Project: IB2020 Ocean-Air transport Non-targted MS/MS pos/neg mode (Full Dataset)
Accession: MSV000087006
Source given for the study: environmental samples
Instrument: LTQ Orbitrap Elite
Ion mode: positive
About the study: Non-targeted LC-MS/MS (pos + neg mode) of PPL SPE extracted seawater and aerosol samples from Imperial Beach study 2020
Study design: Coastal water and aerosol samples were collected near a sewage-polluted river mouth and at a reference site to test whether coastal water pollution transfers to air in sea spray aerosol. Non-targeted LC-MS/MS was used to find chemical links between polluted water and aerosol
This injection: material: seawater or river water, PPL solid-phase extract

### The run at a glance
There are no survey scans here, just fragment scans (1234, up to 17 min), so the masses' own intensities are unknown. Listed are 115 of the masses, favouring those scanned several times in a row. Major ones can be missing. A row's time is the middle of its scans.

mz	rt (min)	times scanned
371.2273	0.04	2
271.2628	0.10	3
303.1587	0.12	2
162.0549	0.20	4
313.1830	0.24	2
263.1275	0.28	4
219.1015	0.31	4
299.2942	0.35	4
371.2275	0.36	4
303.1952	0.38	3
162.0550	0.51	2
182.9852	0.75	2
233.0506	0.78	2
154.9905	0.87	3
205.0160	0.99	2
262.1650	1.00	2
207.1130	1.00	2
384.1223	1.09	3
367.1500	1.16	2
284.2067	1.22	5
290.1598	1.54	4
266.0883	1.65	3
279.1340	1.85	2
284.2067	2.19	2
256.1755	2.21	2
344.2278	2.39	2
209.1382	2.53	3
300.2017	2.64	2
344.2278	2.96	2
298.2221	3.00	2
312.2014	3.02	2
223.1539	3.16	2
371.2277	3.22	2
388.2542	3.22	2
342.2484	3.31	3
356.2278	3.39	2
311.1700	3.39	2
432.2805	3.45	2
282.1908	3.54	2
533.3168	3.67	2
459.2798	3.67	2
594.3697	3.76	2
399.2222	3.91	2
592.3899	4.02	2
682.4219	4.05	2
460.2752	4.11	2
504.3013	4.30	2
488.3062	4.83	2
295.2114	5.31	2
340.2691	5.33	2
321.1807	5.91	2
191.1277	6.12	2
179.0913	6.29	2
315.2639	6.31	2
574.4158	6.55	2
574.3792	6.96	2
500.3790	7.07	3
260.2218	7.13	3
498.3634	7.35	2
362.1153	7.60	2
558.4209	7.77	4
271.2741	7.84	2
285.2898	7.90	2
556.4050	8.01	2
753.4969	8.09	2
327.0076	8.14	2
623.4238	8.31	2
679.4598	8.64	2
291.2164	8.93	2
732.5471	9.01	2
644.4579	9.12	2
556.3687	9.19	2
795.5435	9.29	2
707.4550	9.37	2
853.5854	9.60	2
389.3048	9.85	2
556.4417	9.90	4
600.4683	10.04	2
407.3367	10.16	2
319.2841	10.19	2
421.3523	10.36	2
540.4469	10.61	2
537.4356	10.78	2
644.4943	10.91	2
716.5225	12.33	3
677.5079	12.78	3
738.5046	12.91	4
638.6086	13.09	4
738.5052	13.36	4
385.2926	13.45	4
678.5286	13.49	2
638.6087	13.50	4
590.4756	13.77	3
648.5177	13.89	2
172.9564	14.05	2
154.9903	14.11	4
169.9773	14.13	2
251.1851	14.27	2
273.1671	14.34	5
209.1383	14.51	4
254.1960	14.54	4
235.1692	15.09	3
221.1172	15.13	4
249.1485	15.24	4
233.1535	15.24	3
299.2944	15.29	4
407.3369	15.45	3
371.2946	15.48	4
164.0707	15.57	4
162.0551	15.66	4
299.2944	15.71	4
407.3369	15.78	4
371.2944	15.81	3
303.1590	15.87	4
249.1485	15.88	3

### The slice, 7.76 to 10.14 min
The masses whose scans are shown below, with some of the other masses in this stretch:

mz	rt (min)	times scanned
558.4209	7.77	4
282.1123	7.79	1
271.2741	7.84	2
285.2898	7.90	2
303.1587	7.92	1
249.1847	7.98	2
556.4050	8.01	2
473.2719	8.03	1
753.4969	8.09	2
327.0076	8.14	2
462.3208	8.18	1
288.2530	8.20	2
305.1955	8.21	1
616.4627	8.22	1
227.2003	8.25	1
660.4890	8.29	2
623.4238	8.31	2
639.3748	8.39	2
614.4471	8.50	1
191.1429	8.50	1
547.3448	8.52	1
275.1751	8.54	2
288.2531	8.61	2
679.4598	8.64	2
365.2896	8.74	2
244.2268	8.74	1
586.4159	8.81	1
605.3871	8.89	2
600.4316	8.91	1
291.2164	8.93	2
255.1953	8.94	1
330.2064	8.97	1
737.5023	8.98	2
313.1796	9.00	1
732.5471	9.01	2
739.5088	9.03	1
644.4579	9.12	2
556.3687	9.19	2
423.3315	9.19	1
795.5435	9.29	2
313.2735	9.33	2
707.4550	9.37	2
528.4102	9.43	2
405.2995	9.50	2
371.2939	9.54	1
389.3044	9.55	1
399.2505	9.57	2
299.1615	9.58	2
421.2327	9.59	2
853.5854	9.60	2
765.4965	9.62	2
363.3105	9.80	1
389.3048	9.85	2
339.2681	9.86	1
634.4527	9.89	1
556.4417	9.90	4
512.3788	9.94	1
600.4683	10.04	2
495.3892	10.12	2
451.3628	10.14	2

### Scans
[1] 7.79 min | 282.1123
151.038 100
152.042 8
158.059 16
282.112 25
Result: Ion C17H16NO3+, likely [M+H]+ of C17H15NO3; structure open.
Fragment ions:
  282.112 C17H16NO3+ precursor
  158.059 C10H8NO+ (C7H8O2 lost)
  151.038 C8H7O3+ (C9H9N lost)

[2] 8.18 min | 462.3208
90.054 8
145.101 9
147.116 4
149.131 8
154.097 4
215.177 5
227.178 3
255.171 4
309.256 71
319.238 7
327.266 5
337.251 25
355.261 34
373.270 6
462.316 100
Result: Ion C27H44NO5+, likely [M+H]+ of C27H43NO5; structure open. Class: Steroids and steroid derivatives.
Fragment ions:
  462.316 C27H44NO5+ precursor
  373.270 C24H37O3+ (C3H7NO2 lost)
  355.261 C24H35O2+ (C3H9NO3 lost)
  337.251 C24H33O+
  327.266 C23H35O+ (C4H9NO4 lost)
  309.256 C23H33+ (C4H11NO5 lost)
  215.177 C16H23+
  149.131 C11H17+
  147.116 C11H15+
  145.101 C11H13+
  90.054 C3H8NO2+
Chance of each structure for C27H43NO5 [M+H]+:
  COC(=O)CNC(=O)CCC(C)C1CCC2C3CCC4CC(O)CCC4(C)C3CC(=O)C12C (in silico), p=0.09
  CC(NC(=O)CCC(C)C1CCC2C3CCC4CC(O)CCC4(C)C3CC(=O)C12C)C(=O)O (in silico), p=0.03
  not listed, p=0.88

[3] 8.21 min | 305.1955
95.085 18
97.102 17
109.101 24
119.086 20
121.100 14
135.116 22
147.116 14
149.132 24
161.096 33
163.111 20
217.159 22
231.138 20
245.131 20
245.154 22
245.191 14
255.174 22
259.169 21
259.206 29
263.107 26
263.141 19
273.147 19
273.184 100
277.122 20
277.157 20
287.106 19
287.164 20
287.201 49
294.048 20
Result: Ion formula probably C15H29O6+. This ion alone may not settle the call.

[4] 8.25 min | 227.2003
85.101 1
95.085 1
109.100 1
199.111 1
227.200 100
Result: Ion formula C14H27O2+; adduct and structure open.
Fragment ions:
  227.200 C14H27O2+ precursor
  109.100 C8H13+ (C6H14O2 lost)
  95.085 C7H11+ (C7H16O2 lost)
  85.101 C6H13+ (C8H14O2 lost)
Chance of each structure for C14H26O2 [M+H]+:
  3-oxo-Tetradecanal, CCCCCCCCCCCC(=O)CC=O, p=0.06
  Vinyl laurate, C=COC(=O)CCCCCCCCCCC, p=0.04
  tetradecane-2,4-dione, CCCCCCCCCCC(=O)CC(C)=O, p=0.03
  not listed, p=0.87

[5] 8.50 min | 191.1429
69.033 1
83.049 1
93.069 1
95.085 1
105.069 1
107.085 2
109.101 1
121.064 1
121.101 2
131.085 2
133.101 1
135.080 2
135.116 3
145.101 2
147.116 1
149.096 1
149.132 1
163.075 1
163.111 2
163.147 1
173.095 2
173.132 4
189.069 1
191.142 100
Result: Ion formula C13H19O+; adduct and structure open.
Fragment ions:
  191.142 C13H19O+ precursor
  173.132 C13H17+ (H2O lost)
  163.147 C12H19+ (CO lost)
  163.111 C11H15O+ (C2H4 lost)
  149.132 C11H17+ (C2H2O lost)
  149.096 C10H13O+ (C3H6 lost)
  147.116 C11H15+ (C2H4O lost)
  145.101 C11H13+ (C2H6O lost)
  135.116 C10H15+ (C3H4O lost)
  135.080 C9H11O+ (C4H8 lost)
  131.085 C10H11+ (C3H8O lost)
  121.101 C9H13+ (C4H6O lost)
  121.064 C8H9O+ (C5H10 lost)
  109.101 C8H13+ (C5H6O lost)
  107.085 C8H11+ (C5H8O lost)
  105.069 C8H9+ (C5H10O lost)
  95.085 C7H11+ (C6H8O lost)
  93.069 C7H9+ (C6H10O lost)
  83.049 C5H7O+ (C8H12 lost)
  69.033 C4H5O+ (C9H14 lost)

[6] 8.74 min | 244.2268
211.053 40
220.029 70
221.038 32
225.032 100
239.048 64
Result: Ion formula C14H30NO2+; adduct and structure open. A better scan would help confirm this.

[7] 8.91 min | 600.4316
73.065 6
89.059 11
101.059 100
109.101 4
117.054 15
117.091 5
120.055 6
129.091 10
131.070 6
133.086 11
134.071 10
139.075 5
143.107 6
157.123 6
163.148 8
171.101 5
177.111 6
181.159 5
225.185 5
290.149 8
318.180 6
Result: Ion C29H62NO11+, likely [M+NH4]+ of C29H58O11; structure open.
Fragment ions:
  225.185 C14H25O2+
  177.111 C8H17O4+
  171.101 C9H15O3+
  143.107 C8H15O2+
  139.075 C8H11O2+
  134.071 C9H10O+•
  131.070 C6H11O3+
  129.091 C7H13O2+
  117.091 C6H13O2+
  117.054 C5H9O3+
  109.101 C8H13+
  101.059 C5H9O2+
  89.059 C4H9O2+
  73.065 C4H9O+
Chance of each structure for C29H58O11 [M+NH4]+:
  COC(=O)CCCCCCCCCCCOCCOCCOCCOCCOCCOCCOCCOCCO (in silico), p=0.13
  not listed, p=0.87

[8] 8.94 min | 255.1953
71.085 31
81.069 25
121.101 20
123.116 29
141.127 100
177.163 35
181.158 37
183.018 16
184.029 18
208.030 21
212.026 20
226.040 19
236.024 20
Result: Ion formula C15H27O3+; adduct and structure open.
Fragment ions:
  181.158 C12H21O+ (C3H6O2 lost)
  177.163 C13H21+ (C2H6O3 lost)
  141.127 C9H17O+ (C6H10O2 lost)
  123.116 C9H15+ (C6H12O3 lost)
  121.101 C9H13+ (C6H14O3 lost)
  81.069 C6H9+ (C9H18O3 lost)
  71.085 C5H11+ (C10H16O3 lost)

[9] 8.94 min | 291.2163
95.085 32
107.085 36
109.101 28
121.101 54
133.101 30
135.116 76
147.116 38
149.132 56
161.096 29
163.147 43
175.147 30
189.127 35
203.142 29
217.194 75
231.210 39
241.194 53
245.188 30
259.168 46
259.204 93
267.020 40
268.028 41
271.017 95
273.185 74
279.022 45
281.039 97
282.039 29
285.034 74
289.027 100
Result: Ion formula probably C15H31O5+. This spectrum alone may not be enough to confirm it.

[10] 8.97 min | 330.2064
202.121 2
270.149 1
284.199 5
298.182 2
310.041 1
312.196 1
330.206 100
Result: Ion formula C20H28NO3+; adduct and structure open.
Fragment ions:
  330.206 C20H28NO3+ precursor
  284.199 C19H26NO+ (CH2O2 lost)
  202.121 C13H16NO+ (C7H12O2 lost)
Chance of each structure for C20H27NO3 [M+H]+:
  CC(C)c1ccc2c(c1)C(=NO)CC1C(C)(C(=O)O)CCCC21C, p=0.12
  not listed, p=0.88

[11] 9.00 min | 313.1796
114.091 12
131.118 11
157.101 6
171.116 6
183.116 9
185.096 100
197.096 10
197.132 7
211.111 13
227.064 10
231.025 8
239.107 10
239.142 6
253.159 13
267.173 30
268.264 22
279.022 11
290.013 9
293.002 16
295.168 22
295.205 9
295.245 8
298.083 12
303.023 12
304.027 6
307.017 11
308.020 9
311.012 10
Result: Ion C20H25O3+, likely [M+H]+ of C20H24O3; structure open.
Fragment ions:
  295.168 C20H23O2+ (H2O lost)
  267.173 C19H23O+ (CH2O2 lost)
  239.142 C17H19O+ (C3H6O2 lost)
  211.111 C15H15O+ (C5H10O2 lost)
  197.132 C15H17+ (C5H8O3 lost)
  185.096 C13H13O+ (C7H12O2 lost)
  183.116 C14H15+ (C6H10O3 lost)
  171.116 C13H15+ (C7H10O3 lost)
  157.101 C12H13+ (C8H12O3 lost)

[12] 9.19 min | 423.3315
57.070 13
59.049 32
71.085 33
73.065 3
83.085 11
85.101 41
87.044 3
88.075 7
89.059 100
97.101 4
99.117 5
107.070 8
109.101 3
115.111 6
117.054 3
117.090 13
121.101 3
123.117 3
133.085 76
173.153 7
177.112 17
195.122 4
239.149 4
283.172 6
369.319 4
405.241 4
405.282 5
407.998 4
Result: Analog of Laureth-5 (CCCCCCCCCCCCOCCOCCOCCOCCOCCO); mass difference +15.9949, +O. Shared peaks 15, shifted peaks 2. Formula C22H46O7, [M+H]+. The scaffold is a hypothesis.
Fragment ions:
  195.122 C8H19O5+
  177.112 C8H17O4+
  117.090 C6H13O2+
  115.111 C7H15O+
  99.117 C7H15+
  97.101 C7H13+
  89.059 C4H9O2+
  87.044 C4H7O2+
  85.101 C6H13+
  83.085 C6H11+
  73.065 C4H9O+
  71.085 C5H11+
  59.049 C3H7O+
  57.070 C4H9+

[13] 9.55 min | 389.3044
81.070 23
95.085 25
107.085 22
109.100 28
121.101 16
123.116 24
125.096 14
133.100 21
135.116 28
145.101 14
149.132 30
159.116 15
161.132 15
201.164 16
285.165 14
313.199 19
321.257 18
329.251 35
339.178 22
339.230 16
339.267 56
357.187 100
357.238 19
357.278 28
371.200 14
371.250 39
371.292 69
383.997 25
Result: Ion formula C25H41O3+; adduct and structure open. Class: Steroids and steroid derivatives.
Fragment ions:
  371.292 C25H39O2+ (H2O lost)
  357.278 C24H37O2+ (CH4O lost)
  339.267 C24H35O+
  201.164 C15H21+ (C10H20O3 lost)
  161.132 C12H17+
  159.116 C12H15+
  149.132 C11H17+
  145.101 C11H13+
  135.116 C10H15+
  125.096 C8H13O+
  123.116 C9H15+
  121.101 C9H13+
  109.100 C8H13+
  107.085 C8H11+
  95.085 C7H11+
  81.070 C6H9+
Chance of each structure:
  BIDD:PXR0105, COC(=O)CCC(C)C1CCC2C3CCC4CC(=O)CCC4(C)C3CCC12C as [M+H]+, p=0.09
  Methyl Deoxycholate, COC(=O)CCC(C)C1CCC2C3CCC4CC(O)CCC4(C)C3CC(O)C12C as [M+H-H2O]+, p=0.09
  COC(=O)CCC(C)C1CCC2C3CC=C4CC(O)CCC4(C)C3CCC12C as [M+H]+, p=0.05
  not listed, p=0.77

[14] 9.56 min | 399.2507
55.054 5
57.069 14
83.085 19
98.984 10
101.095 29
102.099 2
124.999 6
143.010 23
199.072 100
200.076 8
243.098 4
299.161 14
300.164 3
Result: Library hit: Tri(butoxyethyl)phosphate; C18H39O7P; [M+H]+; CCCCOCCOP(=O)(OCCOCCCC)OCCOCCCC. Belongs to Organic acids and derivatives > Organic phosphoric acids and derivatives.
Fragment ions:
  299.161 C12H28O6P+ (C6H12O lost)
  243.098 C8H20O6P+ (C10H20O lost)
  199.072 C6H16O5P+
  143.010 C2H8O5P+
  124.999 C2H6O4P+
  101.095 C6H13O+
  98.984 H4O4P+
  83.085 C6H11+
  57.069 C4H9+

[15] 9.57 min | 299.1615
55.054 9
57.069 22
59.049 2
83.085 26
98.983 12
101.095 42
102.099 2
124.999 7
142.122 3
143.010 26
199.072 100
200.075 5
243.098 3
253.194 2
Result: Neutral formula C12H27O6P ([M+H]+); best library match Bis(2-butoxyethyl) hydrogen phosphate, SMILES CCCCOCCOP(=O)(O)OCCOCCCC.
Fragment ions:
  243.098 C8H20O6P+ (*OCCOP(=O)(O)OCCOCCCC)
  199.072 C6H16O5P+ (*OP(=O)(O)OCCOCCCC)
  143.010 C2H8O5P+ (C10H20O lost)
  101.095 C6H13O+ (*CCOCCCC)
  98.983 H4O4P+
  83.085 C6H11+
  59.049 C3H7O+
  57.069 C4H9+ (*CCCC)
  55.054 C4H7+

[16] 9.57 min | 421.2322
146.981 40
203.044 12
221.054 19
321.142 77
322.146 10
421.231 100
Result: Appears at about the same time as scan 14, and the two masses fit one molecule, C18H39O7P, as [M+H]+ there and [M+Na]+ here. The ion is then C18H39NaO7P+.
Fragment ions:
  421.231 C18H39NaO7P+ precursor
  321.142 C12H27NaO6P+ (C6H12O lost)
  221.054 C6H15NaO5P+
  203.044 C6H13NaO4P+
  146.981 C2H5NaO4P+
Chance of each structure for C18H39O7P [M+Na]+:
  Tri(butoxyethyl)phosphate, CCCCOCCOP(=O)(OCCOCCCC)OCCOCCCC, p=0.17
  not listed, p=0.83

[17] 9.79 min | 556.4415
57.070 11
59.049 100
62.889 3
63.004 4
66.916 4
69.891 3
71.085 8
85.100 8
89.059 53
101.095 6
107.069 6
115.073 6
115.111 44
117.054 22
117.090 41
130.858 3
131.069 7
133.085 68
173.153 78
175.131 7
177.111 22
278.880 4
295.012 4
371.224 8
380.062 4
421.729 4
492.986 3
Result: Ion C28H62NO9+, likely [M+NH4]+ of C28H58O9; structure open. Class: Organooxygen compounds.
Fragment ions:
  371.224 C16H35O9+ (C12H27N lost)
  177.111 C8H17O4+
  175.131 C9H19O3+
  173.153 C10H21O2+
  131.069 C6H11O3+
  117.090 C6H13O2+
  117.054 C5H9O3+
  115.111 C7H15O+
  107.069 C4H11O3+
  101.095 C6H13O+
  89.059 C4H9O2+
  85.100 C6H13+
  71.085 C5H11+
  59.049 C3H7O+
  57.070 C4H9+
Chance of each structure for C28H58O9 [M+NH4]+:
  CCCCOCC(C)OCC(C)OCC(C)OCC(C)OCC(C)OCC(C)OCC(C)OCC(C)O, p=0.49
  CCCCOC(C)COC(C)COC(C)COC(C)COC(C)COC(C)COC(C)COC(C)CO, p=0.08
  not listed, p=0.43

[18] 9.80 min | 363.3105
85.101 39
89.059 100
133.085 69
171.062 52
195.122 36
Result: [M+H]+ of C20H42O5; a weak lead is 3,6,9,12-Tetraoxatetracosan-1-ol, CCCCCCCCCCCCOCCOCCOCCOCCO or something close to it. Class: Organooxygen compounds.
Fragment ions:
  195.122 C8H19O5+ (C12H24 lost)
  85.101 C6H13+

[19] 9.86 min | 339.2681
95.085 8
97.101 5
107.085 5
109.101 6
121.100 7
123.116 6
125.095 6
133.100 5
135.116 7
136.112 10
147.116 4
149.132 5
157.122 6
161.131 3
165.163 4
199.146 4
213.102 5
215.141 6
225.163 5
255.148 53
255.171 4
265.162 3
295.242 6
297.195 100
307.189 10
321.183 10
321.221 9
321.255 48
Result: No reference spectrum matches. No confident formula. Losses from the precursor: H2O to 321.255. Fragments with one fitting formula: 149.132 C11H17+, 136.112 C9H14N+, 135.116 C10H15+, 125.095 C8H13O+, 123.116 C9H15+, 121.100 C9H13+, 109.101 C8H13+, 107.085 C8H11+, 97.101 C7H13+, 95.085 C7H11+.

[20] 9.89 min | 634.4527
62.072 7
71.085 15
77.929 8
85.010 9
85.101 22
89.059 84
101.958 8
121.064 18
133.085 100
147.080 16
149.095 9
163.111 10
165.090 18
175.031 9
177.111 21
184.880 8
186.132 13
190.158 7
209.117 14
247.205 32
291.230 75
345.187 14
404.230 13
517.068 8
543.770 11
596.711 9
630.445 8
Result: Formula C33H60O10, ion [M+NH4]+. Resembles Nonoxynol-9 (CCCCCCCCCc1ccc(OCCOCCOCCOCCOCCOCCOCCOCCOCCO)cc1) but not peak for peak; possibly an isomer. (Phenol ethers).
Fragment ions:
  291.230 C19H31O2+
  247.205 C17H27O+
  209.117 C12H17O3+
  177.111 C8H17O4+
  165.090 C10H13O2+
  163.111 C11H15O+
  149.095 C10H13O+
  147.080 C10H11O+
  121.064 C8H9O+
  89.059 C4H9O2+
  85.101 C6H13+
  71.085 C5H11+

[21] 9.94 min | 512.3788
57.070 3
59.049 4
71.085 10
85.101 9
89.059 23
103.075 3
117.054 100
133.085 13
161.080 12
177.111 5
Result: Likely CCCCCCCCCCOCCOCCOCCOCCOCCOCCOCC(=O)OC or a close isomer (C25H50O9, [M+NH4]+). Class: Carboxylic acids and derivatives.
Fragment ions:
  177.111 C8H17O4+
  161.080 C7H13O4+
  117.054 C5H9O3+
  89.059 C4H9O2+
  85.101 C6H13+
  71.085 C5H11+
  59.049 C3H7O+

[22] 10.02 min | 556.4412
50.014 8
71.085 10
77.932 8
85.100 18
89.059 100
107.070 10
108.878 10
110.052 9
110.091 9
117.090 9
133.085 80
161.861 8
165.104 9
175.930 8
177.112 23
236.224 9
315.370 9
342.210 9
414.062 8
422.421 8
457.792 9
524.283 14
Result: [M+NH4]+ of C28H58O9; a weak lead is Octaethylene glycol monododecyl ether, CCCCCCCCCCCCOCCOCCOCCOCCOCCOCCOCCOCCO or something close to it. Class: Organooxygen compounds.
Fragment ions:
  342.210 C14H32NO8+
  177.112 C8H17O4+
  117.090 C6H13O2+
  107.070 C4H11O3+
  89.059 C4H9O2+
  85.100 C6H13+
  71.085 C5H11+

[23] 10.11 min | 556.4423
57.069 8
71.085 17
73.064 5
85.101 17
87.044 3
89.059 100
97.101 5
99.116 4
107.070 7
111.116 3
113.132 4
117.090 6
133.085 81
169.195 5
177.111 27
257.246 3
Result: Likely Octaethylene glycol monododecyl ether, CCCCCCCCCCCCOCCOCCOCCOCCOCCOCCOCCOCCO or a close isomer (C28H58O9, [M+NH4]+). Class: Organooxygen compounds.
Fragment ions:
  177.111 C8H17O4+
  169.195 C12H25+
  117.090 C6H13O2+
  107.070 C4H11O3+
  97.101 C7H13+
  89.059 C4H9O2+
  85.101 C6H13+
  73.064 C4H9O+
  71.085 C5H11+
  57.069 C4H9+

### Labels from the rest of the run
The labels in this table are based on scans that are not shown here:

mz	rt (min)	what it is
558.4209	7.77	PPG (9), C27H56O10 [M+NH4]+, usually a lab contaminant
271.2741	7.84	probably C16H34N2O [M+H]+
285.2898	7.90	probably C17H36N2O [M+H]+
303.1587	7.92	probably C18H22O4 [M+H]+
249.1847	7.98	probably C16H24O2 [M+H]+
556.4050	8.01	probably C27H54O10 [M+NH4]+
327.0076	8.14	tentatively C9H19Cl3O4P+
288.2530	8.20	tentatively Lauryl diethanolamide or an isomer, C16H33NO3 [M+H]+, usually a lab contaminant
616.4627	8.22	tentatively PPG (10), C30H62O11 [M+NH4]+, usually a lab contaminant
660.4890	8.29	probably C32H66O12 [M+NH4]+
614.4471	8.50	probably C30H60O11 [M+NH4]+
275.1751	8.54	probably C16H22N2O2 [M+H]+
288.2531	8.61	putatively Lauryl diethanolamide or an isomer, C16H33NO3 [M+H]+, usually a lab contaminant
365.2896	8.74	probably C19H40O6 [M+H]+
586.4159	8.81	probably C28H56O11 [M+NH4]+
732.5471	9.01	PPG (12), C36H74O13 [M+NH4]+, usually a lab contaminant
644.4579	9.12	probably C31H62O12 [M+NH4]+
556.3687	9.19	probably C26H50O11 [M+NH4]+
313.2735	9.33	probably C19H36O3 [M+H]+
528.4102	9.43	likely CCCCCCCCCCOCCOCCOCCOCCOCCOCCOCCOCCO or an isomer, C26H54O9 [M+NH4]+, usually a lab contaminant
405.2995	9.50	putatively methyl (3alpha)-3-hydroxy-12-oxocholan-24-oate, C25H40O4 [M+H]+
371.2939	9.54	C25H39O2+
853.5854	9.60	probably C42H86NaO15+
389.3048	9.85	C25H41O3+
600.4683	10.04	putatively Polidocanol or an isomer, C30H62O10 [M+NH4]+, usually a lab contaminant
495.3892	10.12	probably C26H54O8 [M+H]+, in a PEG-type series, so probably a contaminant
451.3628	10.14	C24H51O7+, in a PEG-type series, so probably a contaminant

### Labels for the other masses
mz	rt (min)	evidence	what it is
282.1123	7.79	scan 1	probably C17H15NO3 [M+H]+
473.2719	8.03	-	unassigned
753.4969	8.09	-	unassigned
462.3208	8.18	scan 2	probably C27H43NO5 [M+H]+
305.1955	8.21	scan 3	tentatively C15H29O6+
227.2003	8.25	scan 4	C14H27O2+
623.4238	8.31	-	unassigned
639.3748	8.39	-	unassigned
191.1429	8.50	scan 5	C13H19O+
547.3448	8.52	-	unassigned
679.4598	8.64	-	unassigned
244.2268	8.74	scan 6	probably C14H30NO2+
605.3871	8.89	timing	probably [M+Na]+ of the molecule that gives 600.4316 (C29H58O11)
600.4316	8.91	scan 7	probably C29H58O11 [M+NH4]+
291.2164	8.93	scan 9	tentatively C15H31O5+
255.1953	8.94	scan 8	C15H27O3+
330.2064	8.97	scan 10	C20H28NO3+
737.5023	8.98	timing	probably [M+Na]+ of the molecule that gives 732.5471 (PPG (12)), usually a lab contaminant
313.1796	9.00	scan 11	probably C20H24O3 [M+H]+
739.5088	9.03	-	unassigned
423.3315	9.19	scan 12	probably C22H46O7 [M+H]+
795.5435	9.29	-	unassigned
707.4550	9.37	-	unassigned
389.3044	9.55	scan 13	C25H41O3+
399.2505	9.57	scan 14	putatively Tri(butoxyethyl)phosphate, C18H39O7P [M+H]+, usually a lab contaminant
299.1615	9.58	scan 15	putatively Bis(2-butoxyethyl) hydrogen phosphate, C12H27O6P [M+H]+, usually a lab contaminant
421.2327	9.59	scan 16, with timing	probably [M+Na]+ of the molecule that gives 399.2505 (putatively Tri(butoxyethyl)phosphate), usually a lab contaminant
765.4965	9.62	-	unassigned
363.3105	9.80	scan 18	tentatively 3,6,9,12-Tetraoxatetracosan-1-ol or an isomer, C20H42O5 [M+H]+, usually a lab contaminant
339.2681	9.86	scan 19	unassigned
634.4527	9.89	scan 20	tentatively Nonoxynol-9 or an isomer, C33H60O10 [M+NH4]+, usually a lab contaminant
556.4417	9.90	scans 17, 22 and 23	likely Octaethylene glycol monododecyl ether or an isomer, C28H58O9 [M+NH4]+, usually a lab contaminant
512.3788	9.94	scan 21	likely CCCCCCCCCCOCCOCCOCCOCCOCCOCCOCC(=O)OC or an isomer, C25H50O9 [M+NH4]+, usually a lab contaminant

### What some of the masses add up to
- At 8.91 min, 2 masses probably come from one molecule, C29H58O11: 600.4316 [M+NH4]+ and 605.3871 [M+Na]+.
- At 9.01 min, 2 masses probably come from one molecule, PPG (12) (C36H74O13), usually a lab contaminant: 732.5471 [M+NH4]+ and 737.5023 [M+Na]+.
- At 9.57 min, 2 masses probably come from one molecule, putatively Tri(butoxyethyl)phosphate (C18H39O7P), usually a lab contaminant: 399.2505 [M+H]+ and 421.2327 [M+Na]+.